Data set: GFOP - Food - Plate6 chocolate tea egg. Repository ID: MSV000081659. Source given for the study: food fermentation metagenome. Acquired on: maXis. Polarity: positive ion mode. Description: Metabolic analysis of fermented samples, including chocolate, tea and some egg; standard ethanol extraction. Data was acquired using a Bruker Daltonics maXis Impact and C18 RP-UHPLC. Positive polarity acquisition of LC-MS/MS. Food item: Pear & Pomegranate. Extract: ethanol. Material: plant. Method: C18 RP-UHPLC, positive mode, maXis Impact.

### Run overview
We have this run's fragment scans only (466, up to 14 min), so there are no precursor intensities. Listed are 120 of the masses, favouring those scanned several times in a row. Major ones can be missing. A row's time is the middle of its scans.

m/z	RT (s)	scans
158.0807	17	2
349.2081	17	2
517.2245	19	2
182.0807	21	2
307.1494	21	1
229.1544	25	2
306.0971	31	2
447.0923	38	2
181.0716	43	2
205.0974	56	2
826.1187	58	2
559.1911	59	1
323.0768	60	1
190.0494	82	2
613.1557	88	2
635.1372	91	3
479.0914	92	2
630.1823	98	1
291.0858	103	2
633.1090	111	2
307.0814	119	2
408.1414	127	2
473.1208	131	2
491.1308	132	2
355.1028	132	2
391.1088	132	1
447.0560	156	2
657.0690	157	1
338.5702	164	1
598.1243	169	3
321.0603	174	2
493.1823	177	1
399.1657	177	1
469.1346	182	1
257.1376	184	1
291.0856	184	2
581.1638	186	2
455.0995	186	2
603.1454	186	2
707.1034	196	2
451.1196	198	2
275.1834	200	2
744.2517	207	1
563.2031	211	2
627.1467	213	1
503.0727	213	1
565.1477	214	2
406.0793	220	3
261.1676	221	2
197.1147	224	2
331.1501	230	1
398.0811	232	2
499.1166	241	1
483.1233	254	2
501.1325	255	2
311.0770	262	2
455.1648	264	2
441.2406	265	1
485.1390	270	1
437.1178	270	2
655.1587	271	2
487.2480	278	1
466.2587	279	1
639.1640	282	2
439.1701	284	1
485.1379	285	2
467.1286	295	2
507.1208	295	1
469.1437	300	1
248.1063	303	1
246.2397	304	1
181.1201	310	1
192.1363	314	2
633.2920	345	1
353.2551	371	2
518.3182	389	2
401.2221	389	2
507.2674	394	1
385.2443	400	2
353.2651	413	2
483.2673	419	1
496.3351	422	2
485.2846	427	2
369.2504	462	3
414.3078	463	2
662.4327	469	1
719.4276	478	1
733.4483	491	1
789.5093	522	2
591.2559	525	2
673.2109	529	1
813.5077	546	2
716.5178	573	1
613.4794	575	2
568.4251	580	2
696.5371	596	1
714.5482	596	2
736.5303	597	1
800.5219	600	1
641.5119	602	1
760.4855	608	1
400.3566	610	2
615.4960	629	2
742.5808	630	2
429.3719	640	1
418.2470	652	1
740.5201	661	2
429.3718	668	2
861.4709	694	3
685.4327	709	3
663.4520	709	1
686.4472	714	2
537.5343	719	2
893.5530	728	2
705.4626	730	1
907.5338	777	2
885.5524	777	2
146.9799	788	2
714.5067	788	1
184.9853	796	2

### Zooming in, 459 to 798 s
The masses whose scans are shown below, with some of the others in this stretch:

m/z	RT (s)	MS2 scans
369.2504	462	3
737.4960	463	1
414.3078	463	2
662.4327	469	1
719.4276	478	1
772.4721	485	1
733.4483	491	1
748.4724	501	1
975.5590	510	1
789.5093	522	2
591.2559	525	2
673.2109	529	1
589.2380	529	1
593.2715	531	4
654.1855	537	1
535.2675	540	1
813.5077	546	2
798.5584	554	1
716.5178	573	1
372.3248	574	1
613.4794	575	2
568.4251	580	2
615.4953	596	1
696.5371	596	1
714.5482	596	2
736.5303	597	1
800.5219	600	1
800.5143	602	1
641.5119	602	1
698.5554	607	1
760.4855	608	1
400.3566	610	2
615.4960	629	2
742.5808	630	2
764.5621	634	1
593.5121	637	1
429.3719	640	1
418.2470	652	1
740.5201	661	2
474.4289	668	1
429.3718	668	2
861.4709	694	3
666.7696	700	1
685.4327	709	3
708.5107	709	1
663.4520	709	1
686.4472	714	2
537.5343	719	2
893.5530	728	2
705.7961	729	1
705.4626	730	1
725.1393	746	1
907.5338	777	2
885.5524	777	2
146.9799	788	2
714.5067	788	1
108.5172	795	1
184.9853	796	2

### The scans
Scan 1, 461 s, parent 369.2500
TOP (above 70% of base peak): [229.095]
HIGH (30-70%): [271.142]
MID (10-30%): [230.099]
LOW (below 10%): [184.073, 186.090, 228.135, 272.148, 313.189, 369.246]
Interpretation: [M+H]+ of C23H32N2O2, probably 1-tert-butyl-3-[4-phenoxy-2,6-di(propan-2-yl)phenyl]urea, CC(C)c1cc(Oc2ccccc2)cc(C(C)C)c1NC(=O)NC(C)(C)C. Class: Benzene and substituted derivatives.
Fragment ions: 186.090 C12H12NO+ | 228.135 C15H18NO+ | 229.095 C13H13N2O2+ | 271.142 C16H19N2O2+ (C7H14 lost) | 313.189 C19H25N2O2+ (piece *NC(=O)Nc1c(C(C)C)cc(Oc2ccccc2)cc1C(C)C)
Ranked candidates for C23H32N2O2 [M+H]+: 1-tert-butyl-3-[4-phenoxy-2,6-di(propan-2-yl)phenyl]urea, CC(C)c1cc(Oc2ccccc2)cc(C(C)C)c1NC(=O)NC(C)(C)C: 0.75 | none of these: 0.25

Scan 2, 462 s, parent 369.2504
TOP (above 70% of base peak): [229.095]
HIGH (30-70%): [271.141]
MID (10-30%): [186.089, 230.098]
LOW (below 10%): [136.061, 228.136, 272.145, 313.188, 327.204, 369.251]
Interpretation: [M+H]+ of C23H32N2O2, probably 1-tert-butyl-3-[4-phenoxy-2,6-di(propan-2-yl)phenyl]urea, CC(C)c1cc(Oc2ccccc2)cc(C(C)C)c1NC(=O)NC(C)(C)C.
Fragment ions: 186.089 C12H12NO+ | 228.136 C15H18NO+ | 229.095 C13H13N2O2+ | 271.141 C16H19N2O2+ (C7H14 lost) | 313.188 C19H25N2O2+ (piece *NC(=O)Nc1c(C(C)C)cc(Oc2ccccc2)cc1C(C)C) | 327.204 C20H27N2O2+ (C3H6 lost) | 369.251 C23H33N2O2+ (precursor)
Ranked candidates for C23H32N2O2 [M+H]+: 1-tert-butyl-3-[4-phenoxy-2,6-di(propan-2-yl)phenyl]urea, CC(C)c1cc(Oc2ccccc2)cc(C(C)C)c1NC(=O)NC(C)(C)C: 0.75 | none of these: 0.25

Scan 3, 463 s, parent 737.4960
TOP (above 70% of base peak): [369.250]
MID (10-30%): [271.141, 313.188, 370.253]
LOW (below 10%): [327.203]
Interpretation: Comes out with scan 1, and together they fit one molecule, C23H32N2O2, as [M+H]+ there and [2M+H]+ here. [2M+H]+ of C23H32N2O2; best candidate, uncertain: 1-tert-butyl-3-[4-phenoxy-2,6-di(propan-2-yl)phenyl]urea, CC(C)c1cc(Oc2ccccc2)cc(C(C)C)c1NC(=O)NC(C)(C)C. Class: Benzene and substituted derivatives. This ion alone may not settle the call.

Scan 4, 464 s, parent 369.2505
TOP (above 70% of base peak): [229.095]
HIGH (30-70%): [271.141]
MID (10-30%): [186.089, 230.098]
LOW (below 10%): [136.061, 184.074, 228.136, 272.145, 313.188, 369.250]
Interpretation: [M+H]+ of C23H32N2O2, probably 1-tert-butyl-3-[4-phenoxy-2,6-di(propan-2-yl)phenyl]urea, CC(C)c1cc(Oc2ccccc2)cc(C(C)C)c1NC(=O)NC(C)(C)C.
Fragment ions: 186.089 C12H12NO+ | 228.136 C15H18NO+ | 229.095 C13H13N2O2+ | 271.141 C16H19N2O2+ (C7H14 lost) | 313.188 C19H25N2O2+ (piece *NC(=O)Nc1c(C(C)C)cc(Oc2ccccc2)cc1C(C)C) | 369.250 C23H33N2O2+ (precursor)
Ranked candidates for C23H32N2O2 [M+H]+: 1-tert-butyl-3-[4-phenoxy-2,6-di(propan-2-yl)phenyl]urea, CC(C)c1cc(Oc2ccccc2)cc(C(C)C)c1NC(=O)NC(C)(C)C: 0.75 | none of these: 0.25

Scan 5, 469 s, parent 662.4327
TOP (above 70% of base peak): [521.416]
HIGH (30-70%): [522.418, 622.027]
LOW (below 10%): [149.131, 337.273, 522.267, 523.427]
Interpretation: Tentative composition C34H65NO9P+.
Fragment ions: 149.131 C11H17+ | 337.273 C21H37O3+ | 521.416 C32H57O5+ | 523.427 C32H60O3P+

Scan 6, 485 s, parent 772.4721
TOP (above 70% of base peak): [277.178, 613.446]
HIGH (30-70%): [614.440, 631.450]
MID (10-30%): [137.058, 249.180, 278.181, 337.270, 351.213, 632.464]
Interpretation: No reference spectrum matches. No formula scored well. Precursor loses C2H8NO4P to 631.450.

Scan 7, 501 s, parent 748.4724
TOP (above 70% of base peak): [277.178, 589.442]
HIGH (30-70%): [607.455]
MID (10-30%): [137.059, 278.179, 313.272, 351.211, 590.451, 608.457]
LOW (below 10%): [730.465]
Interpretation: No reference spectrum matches. Candidate ion formulas, none certain: C38H71NO11P+, score 0.50; C40H66N3O10+, score 0.09. Precursor loses C2H8NO4P to 607.455.

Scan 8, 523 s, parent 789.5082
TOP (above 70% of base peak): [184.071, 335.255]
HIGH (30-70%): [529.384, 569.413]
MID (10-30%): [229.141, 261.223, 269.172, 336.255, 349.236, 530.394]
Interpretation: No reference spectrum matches. No formula scored well.

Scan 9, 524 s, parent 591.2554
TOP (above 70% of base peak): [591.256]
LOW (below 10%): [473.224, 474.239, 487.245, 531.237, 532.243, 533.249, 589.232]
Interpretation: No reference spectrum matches. Candidate ion formulas, none certain: C32H40NaO9+, score 0.17; C27H44O12P+, score 0.11. Precursor loses C2H4O2 to 531.237.

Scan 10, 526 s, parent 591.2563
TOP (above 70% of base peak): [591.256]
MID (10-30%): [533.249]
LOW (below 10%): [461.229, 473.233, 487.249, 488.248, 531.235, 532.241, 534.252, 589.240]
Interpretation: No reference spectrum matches. No formula scored well. Precursor loses C2H4O2 to 531.235.

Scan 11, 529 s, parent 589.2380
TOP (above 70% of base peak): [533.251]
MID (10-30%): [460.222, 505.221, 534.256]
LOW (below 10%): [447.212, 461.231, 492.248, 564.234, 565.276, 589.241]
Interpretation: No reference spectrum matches. Candidate ion formulas, none certain: C32H38NaO9+, score 0.10.

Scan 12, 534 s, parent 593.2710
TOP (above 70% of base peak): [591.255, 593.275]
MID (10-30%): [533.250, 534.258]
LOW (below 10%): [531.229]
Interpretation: Tentative composition C32H42NaO9+.

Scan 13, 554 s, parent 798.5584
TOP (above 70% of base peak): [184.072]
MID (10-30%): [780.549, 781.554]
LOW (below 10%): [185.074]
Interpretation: [M+H]+ of PC 36:4;O, C44H80NO9P.
Fragment ions: 184.072 C5H15NO4P+ | 780.549 C44H79NO8P+ (H2O lost)

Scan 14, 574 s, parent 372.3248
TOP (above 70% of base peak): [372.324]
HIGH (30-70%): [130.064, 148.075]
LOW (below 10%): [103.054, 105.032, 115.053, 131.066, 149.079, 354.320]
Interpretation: C25H42NO+; most likely C25H41NO as [M+H]+. No structure assigned.
Fragment ions: 103.054 C8H7+ | 105.032 C7H5O+ | 115.053 C9H7+ | 130.064 C9H8N+ | 148.075 C9H10NO+ | 372.324 C25H42NO+ (precursor)
Ranked candidates for C25H41NO [M+H]+: N-hexadecyl-3-phenylprop-2-enamide, CCCCCCCCCCCCCCCCNC(=O)C=Cc1ccccc1: 0.21 | CCCCCCCCCCCCCCCC[N+]([O-])=CC=Cc1ccccc1 (in silico): 0.15 | none of these: 0.64

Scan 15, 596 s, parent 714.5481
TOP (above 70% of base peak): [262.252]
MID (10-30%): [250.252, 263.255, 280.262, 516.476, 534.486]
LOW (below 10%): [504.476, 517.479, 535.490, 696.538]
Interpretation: Tentatively the lipid HexCer 34:2;O3 (C40H75NO9, [M+H]+).
Fragment ions: 250.252 C17H32N+ | 262.252 C18H32N+ | 280.262 C18H34NO+ | 504.476 C33H62NO2+ | 516.476 C34H62NO2+ | 534.486 C34H64NO3+ | 696.538 C40H74NO8+ (H2O lost)

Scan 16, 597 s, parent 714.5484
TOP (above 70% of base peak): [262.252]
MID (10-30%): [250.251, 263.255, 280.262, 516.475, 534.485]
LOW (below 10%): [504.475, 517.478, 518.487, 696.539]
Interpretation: Tentatively the lipid HexCer 34:2;O3 (C40H75NO9, [M+H]+).
Fragment ions: 250.251 C17H32N+ | 262.252 C18H32N+ | 280.262 C18H34NO+ | 504.475 C33H62NO2+ | 516.475 C34H62NO2+ | 518.487 C34H64NO2+ | 534.485 C34H64NO3+ | 696.539 C40H74NO8+ (H2O lost)

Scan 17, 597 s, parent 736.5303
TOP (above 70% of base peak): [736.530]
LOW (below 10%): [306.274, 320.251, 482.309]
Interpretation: Appears at about the same time as scan 15, and together they fit one molecule, C40H75NO9, as [M+H]+ there and [M+Na]+ here. Tentatively the lipid HexCer 34:2;O3 (C40H75NO9, [M+Na]+). This ion alone may not settle the call.

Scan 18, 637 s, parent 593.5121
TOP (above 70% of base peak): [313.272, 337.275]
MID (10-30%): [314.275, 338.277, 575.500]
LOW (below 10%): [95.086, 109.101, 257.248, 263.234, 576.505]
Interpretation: Tentative composition C37H69O5+.
Fragment ions: 95.086 C7H11+ | 109.101 C8H13+ | 257.248 C16H33O2+ | 263.234 C18H31O+ | 313.272 C19H37O3+ | 337.275 C21H37O3+ | 575.500 C37H67O4+ (H2O lost)

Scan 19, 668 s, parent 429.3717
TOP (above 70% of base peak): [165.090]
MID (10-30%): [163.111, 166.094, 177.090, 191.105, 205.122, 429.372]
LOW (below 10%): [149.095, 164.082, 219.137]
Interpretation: C29H49O2+; most likely C29H48O2 as [M+H]+. No structure assigned. Class: Prenol lipids.
Fragment ions: 149.095 C10H13O+ | 163.111 C11H15O+ | 165.090 C10H13O2+ | 177.090 C11H13O2+ | 191.105 C12H15O2+ | 205.122 C13H17O2+ | 219.137 C14H19O2+ | 429.372 C29H49O2+ (precursor)

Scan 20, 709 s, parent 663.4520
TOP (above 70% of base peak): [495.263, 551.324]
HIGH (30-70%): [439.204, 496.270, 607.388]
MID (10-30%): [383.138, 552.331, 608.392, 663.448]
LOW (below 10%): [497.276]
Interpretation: Level 2: Tris(2,4-di-tert-butylphenyl)phosphate | C42H63O4P | [M+H]+ | CC(C)(C)c1ccc(OP(=O)(Oc2ccc(C(C)(C)C)cc2C(C)(C)C)Oc2ccc(C(C)(C)C)cc2C(C)(C)C)c(C(C)(C)C)c1. Class: Organic acids and derivatives > Organic phosphoric acids and derivatives.
Fragment ions: 383.138 C22H24O4P+ | 439.204 C26H32O4P+ | 495.263 C30H40O4P+ | 551.324 C34H48O4P+ | 607.388 C38H56O4P+ (C4H8 lost) | 663.448 C42H64O4P+ (precursor)

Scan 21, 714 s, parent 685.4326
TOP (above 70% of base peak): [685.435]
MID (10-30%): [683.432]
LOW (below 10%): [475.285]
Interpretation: Elutes with scan 20, and together they fit one molecule, C42H63O4P, as [M+H]+ there and [M+Na]+ here. That would make the ion C42H63NaO4P+.

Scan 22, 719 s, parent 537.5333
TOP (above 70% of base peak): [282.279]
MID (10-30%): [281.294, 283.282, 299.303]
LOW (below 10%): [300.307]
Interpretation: Tentatively N-[2-(hexadecanoylamino)ethyl]hexadecanamide, CCCCCCCCCCCCCCCC(=O)NCCNC(=O)CCCCCCCCCCCCCCC or a related isomer (C34H68N2O2, [M+H]+). Class: Fatty Acyls.
Fragment ions: 281.294 C18H37N2+ | 282.279 C18H36NO+ | 299.303 C18H39N2O+

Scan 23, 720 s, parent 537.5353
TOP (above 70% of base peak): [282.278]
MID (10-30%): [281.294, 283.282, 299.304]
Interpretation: Tentatively N-[2-(hexadecanoylamino)ethyl]hexadecanamide, CCCCCCCCCCCCCCCC(=O)NCCNC(=O)CCCCCCCCCCCCCCC or a related isomer (C34H68N2O2, [M+H]+). Class: Fatty Acyls.
Fragment ions: 281.294 C18H37N2+ | 282.278 C18H36NO+ | 299.304 C18H39N2O+

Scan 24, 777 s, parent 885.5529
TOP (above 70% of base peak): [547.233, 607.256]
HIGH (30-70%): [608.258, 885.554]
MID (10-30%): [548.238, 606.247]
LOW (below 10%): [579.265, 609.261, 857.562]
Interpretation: C55H73N4O6+; most likely C55H72N4O6 as [M+H]+. No structure assigned. Class: Tetrapyrroles and derivatives.
Fragment ions: 547.233 C33H31N4O4+ | 607.256 C35H35N4O6+ | 857.562 C54H73N4O5+ (CO lost) | 885.554 C55H73N4O6+ (precursor)

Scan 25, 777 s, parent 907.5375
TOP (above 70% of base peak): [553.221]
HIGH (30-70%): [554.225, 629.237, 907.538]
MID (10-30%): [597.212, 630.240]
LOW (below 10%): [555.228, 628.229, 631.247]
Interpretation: Elutes with scan 24, and together they fit one molecule, C55H72N4O6, as [M+H]+ there and [M+Na]+ here. That would make the ion C55H72N4NaO6+.
Fragment ions: 597.212 C34H30N4NaO5+ | 907.538 C55H72N4NaO6+ (precursor)
Ranked candidates for C55H72N4O6 [M+Na]+: Pheophytin-b, C=Cc1c(C)c2cc3nc(c4c5[nH]c(cc6nc(cc1[nH]2)C(C=O)=C6CC)c(C)c5C(=O)C4C(=O)OC)C(CCC(=O)OCC=C(C)CCCC(C)CCCC(C)CCCC(C)C)C3C: 0.13 | none of these: 0.87

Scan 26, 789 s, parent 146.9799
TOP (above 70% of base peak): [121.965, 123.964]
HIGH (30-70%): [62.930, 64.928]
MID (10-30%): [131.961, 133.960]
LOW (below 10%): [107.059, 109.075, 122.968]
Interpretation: Reads as inorganic or metal-containing ion.

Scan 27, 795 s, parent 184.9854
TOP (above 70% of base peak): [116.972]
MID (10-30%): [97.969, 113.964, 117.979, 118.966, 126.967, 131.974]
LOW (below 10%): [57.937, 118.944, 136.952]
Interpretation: Reads as inorganic or metal-containing ion.

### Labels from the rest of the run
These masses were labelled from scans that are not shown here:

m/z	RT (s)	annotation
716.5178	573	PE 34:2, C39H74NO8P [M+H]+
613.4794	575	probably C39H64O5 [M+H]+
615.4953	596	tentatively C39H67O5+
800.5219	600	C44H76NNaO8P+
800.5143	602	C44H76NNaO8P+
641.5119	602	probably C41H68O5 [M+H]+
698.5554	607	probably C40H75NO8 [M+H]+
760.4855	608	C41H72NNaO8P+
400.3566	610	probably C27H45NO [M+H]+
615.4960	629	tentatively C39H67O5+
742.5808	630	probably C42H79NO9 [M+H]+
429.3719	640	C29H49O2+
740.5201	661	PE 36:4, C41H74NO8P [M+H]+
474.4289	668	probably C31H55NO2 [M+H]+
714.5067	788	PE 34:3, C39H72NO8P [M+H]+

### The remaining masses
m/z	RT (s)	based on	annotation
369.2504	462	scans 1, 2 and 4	likely 1-tert-butyl-3-[4-phenoxy-2,6-di(propan-2-yl)phenyl]urea, C23H32N2O2 [M+H]+
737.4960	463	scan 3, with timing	probably [2M+H]+ of the molecule that gives 369.2504 (C23H32N2O2)
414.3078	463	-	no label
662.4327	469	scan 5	tentatively C34H65NO9P+
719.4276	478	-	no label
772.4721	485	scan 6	no label
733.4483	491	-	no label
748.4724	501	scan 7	no label
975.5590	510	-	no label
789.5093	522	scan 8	no label
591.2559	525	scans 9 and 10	no label
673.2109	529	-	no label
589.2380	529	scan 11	no label
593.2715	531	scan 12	tentatively C32H42NaO9+
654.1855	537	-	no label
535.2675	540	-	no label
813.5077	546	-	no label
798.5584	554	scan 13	PC 36:4;O, C44H80NO9P [M+H]+
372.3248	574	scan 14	probably C25H41NO [M+H]+
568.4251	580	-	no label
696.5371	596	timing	probably [M+H-H2O]+ of the molecule that gives 714.5482 (tentatively HexCer 34:2;O3)
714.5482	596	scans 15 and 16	tentatively HexCer 34:2;O3, C40H75NO9 [M+H]+
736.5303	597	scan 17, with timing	probably [M+Na]+ of the molecule that gives 714.5482 (tentatively HexCer 34:2;O3)
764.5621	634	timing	probably [M+Na]+ of the molecule that gives 742.5808 (C42H79NO9)
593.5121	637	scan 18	tentatively C37H69O5+
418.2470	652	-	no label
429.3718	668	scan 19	probably C29H48O2 [M+H]+
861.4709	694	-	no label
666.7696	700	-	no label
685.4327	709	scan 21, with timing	probably [M+Na]+ of the molecule that gives 663.4520 (putatively Tris(2,4-di-tert-butylphenyl)phosphate), usually a lab contaminant
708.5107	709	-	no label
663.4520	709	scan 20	putatively Tris(2,4-di-tert-butylphenyl)phosphate, C42H63O4P [M+H]+, usually a lab contaminant
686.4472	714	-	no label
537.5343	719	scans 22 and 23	tentatively N-[2-(hexadecanoylamino)ethyl]hexadecanamide or an isomer, C34H68N2O2 [M+H]+, usually a lab contaminant
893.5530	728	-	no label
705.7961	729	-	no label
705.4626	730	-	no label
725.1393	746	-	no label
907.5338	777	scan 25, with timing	probably [M+Na]+ of the molecule that gives 885.5524 (C55H72N4O6)
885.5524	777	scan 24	probably C55H72N4O6 [M+H]+
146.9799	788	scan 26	probably an inorganic or metal-containing ion
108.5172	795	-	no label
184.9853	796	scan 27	probably an inorganic or metal-containing ion

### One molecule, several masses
- At 462 s, 2 masses probably come from one molecule, likely 1-tert-butyl-3-[4-phenoxy-2,6-di(propan-2-yl)phenyl]urea (C23H32N2O2): 369.2504 [M+H]+ and 737.4960 [2M+H]+.
- At 596 s, 3 masses probably come from one molecule, tentatively HexCer 34:2;O3 (C40H75NO9): 714.5482 [M+H]+, 736.5303 [M+Na]+ and 696.5371 [M+H-H2O]+.
- At 630 s, 2 masses probably come from one molecule, C42H79NO9: 742.5808 [M+H]+ and 764.5621 [M+Na]+.
- At 709 s, 2 masses probably come from one molecule, putatively Tris(2,4-di-tert-butylphenyl)phosphate (C42H63O4P), usually a lab contaminant: 663.4520 [M+H]+ and 685.4327 [M+Na]+.
- At 777 s, 2 masses probably come from one molecule, C55H72N4O6: 885.5524 [M+H]+ and 907.5338 [M+Na]+.